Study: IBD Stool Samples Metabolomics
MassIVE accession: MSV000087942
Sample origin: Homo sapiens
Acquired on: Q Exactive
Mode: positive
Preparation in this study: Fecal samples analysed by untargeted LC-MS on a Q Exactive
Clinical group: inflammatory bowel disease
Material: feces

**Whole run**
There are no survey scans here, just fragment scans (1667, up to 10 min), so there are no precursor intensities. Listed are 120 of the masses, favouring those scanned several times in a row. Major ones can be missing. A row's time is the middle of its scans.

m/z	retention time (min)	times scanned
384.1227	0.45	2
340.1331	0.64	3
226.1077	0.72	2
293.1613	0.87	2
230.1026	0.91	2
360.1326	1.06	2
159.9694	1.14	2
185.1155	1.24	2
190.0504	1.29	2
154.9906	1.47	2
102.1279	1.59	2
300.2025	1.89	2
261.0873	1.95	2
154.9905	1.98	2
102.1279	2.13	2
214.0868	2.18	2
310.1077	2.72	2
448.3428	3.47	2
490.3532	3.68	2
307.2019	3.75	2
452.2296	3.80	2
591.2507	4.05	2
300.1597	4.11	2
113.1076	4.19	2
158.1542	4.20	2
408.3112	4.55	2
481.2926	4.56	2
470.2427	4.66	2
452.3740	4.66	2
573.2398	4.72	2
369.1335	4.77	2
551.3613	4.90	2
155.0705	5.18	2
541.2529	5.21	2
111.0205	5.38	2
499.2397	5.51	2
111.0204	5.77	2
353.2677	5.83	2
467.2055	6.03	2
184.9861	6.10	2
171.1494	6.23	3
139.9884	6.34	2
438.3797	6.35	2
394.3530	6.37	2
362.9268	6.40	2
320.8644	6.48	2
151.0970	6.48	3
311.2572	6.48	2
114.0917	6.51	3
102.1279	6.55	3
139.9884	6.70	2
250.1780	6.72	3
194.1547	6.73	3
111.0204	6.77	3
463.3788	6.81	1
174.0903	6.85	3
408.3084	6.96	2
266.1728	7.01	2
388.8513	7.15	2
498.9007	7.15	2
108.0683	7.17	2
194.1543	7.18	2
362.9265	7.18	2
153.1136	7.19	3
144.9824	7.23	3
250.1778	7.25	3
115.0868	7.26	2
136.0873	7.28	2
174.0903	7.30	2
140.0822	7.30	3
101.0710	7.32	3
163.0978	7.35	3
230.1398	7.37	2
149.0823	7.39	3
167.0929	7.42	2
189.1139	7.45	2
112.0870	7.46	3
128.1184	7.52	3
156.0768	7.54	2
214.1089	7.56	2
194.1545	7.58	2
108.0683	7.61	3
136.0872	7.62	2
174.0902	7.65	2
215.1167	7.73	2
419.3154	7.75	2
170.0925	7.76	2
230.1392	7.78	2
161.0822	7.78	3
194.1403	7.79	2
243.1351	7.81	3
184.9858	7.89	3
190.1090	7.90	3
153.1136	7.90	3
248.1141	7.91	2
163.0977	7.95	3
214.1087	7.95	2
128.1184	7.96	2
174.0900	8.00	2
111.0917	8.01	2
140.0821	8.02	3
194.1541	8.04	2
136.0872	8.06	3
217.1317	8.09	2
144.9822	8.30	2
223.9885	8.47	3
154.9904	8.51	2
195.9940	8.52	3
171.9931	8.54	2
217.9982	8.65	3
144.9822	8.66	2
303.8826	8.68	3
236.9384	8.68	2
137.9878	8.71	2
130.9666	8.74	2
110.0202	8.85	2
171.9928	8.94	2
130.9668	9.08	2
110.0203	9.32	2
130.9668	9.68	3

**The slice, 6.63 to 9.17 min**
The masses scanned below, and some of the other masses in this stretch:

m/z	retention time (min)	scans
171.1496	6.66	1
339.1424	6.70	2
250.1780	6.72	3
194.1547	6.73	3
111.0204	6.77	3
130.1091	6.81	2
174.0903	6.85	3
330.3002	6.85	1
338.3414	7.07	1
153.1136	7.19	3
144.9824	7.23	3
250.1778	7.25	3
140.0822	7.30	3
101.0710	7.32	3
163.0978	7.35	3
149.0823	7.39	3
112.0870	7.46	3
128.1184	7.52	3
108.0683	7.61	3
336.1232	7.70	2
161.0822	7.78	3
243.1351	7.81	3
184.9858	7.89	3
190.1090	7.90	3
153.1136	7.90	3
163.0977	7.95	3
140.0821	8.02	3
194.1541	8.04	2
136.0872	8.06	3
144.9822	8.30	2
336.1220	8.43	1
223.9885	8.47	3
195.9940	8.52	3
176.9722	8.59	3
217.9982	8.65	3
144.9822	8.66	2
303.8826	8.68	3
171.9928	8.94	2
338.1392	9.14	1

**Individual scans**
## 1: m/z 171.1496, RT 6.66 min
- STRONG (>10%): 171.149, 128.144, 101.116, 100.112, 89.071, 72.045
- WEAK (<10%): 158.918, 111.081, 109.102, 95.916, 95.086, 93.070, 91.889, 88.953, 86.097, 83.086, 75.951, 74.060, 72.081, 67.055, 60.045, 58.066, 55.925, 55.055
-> Likely formula C9H18N2O ([M+H]+, ion C9H19N2O+). (p = 0.93).
Peak formulas, by exact mass: 171.149: C9H19N2O+ precursor | 128.144: C8H18N+ (loss of HNCO) | 111.081: C7H11O+ (loss of C2H8N2) | 100.112: C6H14N+ (loss of C3H5NO) | 95.086: C7H11+ (loss of C2H8N2O) | 89.071: C3H9N2O+ (loss of C6H10) | 83.086: C6H11+ (loss of C3H8N2O) | 74.060: C3H8NO+ (loss of C6H11N) | 72.081: C4H10N+ (loss of C5H9NO) | 72.045: C3H6NO+ (loss of C6H13N) | 67.055: C5H7+ (loss of C4H12N2O)
Candidates for C9H18N2O [M+H]+, with the chance of each: 3-amino-N-cyclohexylpropanamide, NCCC(=O)NC1CCCCC1, p=0.04 | 1-Cyclohexyl-3-ethylurea, CCNC(=O)NC1CCCCC1, p=0.04 | 2-amino-N-cyclohexylpropanamide, CC(N)C(=O)NC1CCCCC1, p=0.03 | something else, p=0.89

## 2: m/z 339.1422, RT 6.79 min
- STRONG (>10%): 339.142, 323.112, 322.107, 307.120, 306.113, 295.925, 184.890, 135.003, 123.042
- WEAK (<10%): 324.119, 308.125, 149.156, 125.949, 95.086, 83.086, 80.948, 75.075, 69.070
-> By mass alone: 95.086 C7H11+, 83.086 C6H11+, 69.070 C5H9+. No confident formula. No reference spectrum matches.

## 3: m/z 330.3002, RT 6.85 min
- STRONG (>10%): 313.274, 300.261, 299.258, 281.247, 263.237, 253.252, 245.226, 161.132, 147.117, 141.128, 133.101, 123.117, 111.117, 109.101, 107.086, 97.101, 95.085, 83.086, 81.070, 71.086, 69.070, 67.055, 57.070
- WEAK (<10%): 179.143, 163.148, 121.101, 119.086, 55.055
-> Likely formula C19H36O3 ([M+NH4]+, ion C19H40NO3+). (p = 0.88).
Peak formulas, by exact mass: 313.274: C19H37O3+ (loss of NH3) | 299.258: C18H35O3+ (loss of CH5N) | 281.247: C18H33O2+ | 263.237: C18H31O+ | 253.252: C17H33O+ (loss of C2H7NO2) | 245.226: C18H29+ | 179.143: C12H19O+ | 163.148: C12H19+ | 161.132: C12H17+ | 147.117: C11H15+ | 141.128: C9H17O+ (loss of C10H23NO2) | 133.101: C10H13+ | 123.117: C9H15+ | 121.101: C9H13+ | 119.086: C9H11+ | 111.117: C8H15+ | 109.101: C8H13+ | 107.086: C8H11+ | 97.101: C7H13+ | 95.085: C7H11+ | 83.086: C6H11+ | 81.070: C6H9+ | 71.086: C5H11+ | 69.070: C5H9+ | 67.055: C5H7+ | 57.070: C4H9+ | 55.055: C4H7+

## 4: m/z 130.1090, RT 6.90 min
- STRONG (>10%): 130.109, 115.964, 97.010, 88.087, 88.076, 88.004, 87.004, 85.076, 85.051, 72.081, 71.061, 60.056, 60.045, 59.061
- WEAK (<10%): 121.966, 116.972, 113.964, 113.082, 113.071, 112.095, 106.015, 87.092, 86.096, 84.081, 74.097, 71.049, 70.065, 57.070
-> Likely formula C4H11N5 ([M+H]+, ion C4H12N5+).

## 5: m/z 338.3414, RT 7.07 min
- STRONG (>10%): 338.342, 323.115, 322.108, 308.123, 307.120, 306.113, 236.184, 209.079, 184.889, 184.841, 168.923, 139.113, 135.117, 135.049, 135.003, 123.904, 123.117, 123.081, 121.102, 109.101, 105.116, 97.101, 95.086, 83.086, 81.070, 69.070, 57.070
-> Ion formula probably C22H44NO+. This scan alone may not settle the call.

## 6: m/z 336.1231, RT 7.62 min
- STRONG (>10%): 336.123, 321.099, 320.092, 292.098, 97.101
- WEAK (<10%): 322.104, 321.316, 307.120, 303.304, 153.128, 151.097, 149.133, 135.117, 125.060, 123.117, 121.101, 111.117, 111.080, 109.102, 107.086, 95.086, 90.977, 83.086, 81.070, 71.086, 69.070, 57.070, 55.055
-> Ion formula probably C20H18NO4+. (p = 0.86).
Peak formulas, by exact mass: 336.123: C20H18NO4+ precursor | 321.099: C19H15NO4+• | 320.092: C19H14NO4+ (loss of CH4) | 307.120: C19H17NO3+• | 292.098: C18H14NO3+ (loss of C2H4O) | 125.060: C7H9O2+ | 111.080: C7H11O+ | 107.086: C8H11+ | 95.086: C7H11+ | 83.086: C6H11+ | 81.070: C6H9+ | 69.070: C5H9+ | 57.070: C4H9+ | 55.055: C4H7+

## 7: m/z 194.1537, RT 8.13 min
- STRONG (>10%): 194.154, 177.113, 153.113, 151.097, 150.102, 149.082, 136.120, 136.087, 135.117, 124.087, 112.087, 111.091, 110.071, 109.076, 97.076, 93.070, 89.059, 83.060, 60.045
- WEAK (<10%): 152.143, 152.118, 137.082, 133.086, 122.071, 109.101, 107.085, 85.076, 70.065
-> Ion formula probably C12H20NO+. This scan alone may not settle the call.

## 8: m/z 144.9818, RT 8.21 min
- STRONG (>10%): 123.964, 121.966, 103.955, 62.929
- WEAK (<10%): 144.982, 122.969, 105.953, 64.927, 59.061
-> Likely inorganic or metal-containing ion. (p = 0.80)

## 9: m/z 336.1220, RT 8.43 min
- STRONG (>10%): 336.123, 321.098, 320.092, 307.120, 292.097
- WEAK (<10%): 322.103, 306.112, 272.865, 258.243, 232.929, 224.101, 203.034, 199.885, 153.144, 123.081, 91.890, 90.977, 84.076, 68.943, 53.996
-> Neutral losses: CH2O to 306.112. By mass alone: 123.081 C8H11O+. No confident formula. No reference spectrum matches.

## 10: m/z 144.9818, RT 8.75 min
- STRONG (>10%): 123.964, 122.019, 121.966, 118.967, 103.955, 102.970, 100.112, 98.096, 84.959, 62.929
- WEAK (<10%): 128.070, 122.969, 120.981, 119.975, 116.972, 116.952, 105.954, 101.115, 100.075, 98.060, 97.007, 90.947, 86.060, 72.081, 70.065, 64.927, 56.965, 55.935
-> Likely inorganic or metal-containing ion. (p = 0.80)

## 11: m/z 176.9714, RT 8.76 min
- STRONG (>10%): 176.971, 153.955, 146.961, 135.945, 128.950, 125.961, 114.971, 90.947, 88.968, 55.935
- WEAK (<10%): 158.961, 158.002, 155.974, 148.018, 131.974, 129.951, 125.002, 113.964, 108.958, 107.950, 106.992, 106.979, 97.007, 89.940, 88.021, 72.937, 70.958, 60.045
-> Likely inorganic or metal-containing ion. (p = 0.80)

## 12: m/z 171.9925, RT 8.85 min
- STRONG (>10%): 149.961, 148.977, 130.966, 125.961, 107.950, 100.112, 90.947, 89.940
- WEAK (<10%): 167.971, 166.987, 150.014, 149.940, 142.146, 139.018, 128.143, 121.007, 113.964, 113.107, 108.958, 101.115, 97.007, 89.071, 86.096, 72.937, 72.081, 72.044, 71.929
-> Likely inorganic or metal-containing ion. (p = 0.80)

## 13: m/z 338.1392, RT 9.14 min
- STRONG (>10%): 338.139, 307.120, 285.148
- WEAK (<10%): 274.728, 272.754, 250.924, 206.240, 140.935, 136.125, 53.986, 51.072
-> Ion formula probably C20H20NO4+.

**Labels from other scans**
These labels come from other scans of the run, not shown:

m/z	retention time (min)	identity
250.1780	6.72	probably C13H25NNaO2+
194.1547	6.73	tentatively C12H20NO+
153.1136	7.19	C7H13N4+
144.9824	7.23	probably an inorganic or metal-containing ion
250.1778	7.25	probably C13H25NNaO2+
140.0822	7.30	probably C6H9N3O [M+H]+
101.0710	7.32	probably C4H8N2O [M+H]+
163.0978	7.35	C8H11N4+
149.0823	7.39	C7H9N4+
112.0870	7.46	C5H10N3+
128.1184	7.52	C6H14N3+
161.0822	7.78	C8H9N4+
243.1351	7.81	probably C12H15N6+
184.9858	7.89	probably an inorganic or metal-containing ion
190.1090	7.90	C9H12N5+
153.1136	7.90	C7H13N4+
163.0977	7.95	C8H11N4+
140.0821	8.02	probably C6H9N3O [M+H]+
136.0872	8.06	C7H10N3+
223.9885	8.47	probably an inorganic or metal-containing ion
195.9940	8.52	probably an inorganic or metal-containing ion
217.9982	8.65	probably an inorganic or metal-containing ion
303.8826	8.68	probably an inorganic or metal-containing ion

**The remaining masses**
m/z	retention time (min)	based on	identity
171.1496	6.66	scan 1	probably C9H18N2O [M+H]+
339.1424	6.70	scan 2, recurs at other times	unknown (perhaps background, or a peak's tail)
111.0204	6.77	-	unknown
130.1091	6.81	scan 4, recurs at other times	probably C4H11N5 [M+H]+ (perhaps background, or a peak's tail)
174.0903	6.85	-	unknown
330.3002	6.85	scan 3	probably C19H36O3 [M+NH4]+
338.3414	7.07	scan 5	tentatively C22H44NO+
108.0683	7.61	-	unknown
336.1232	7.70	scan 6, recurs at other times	tentatively C20H18NO4+ (perhaps background, or a peak's tail)
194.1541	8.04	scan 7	tentatively C12H20NO+
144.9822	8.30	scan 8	probably an inorganic or metal-containing ion
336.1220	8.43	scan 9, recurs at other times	unknown (perhaps background, or a peak's tail)
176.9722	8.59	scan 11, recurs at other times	probably an inorganic or metal-containing ion (perhaps background, or a peak's tail)
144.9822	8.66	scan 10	probably an inorganic or metal-containing ion
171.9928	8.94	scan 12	probably an inorganic or metal-containing ion
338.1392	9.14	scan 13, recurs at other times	tentatively C20H20NO4+ (perhaps background, or a peak's tail)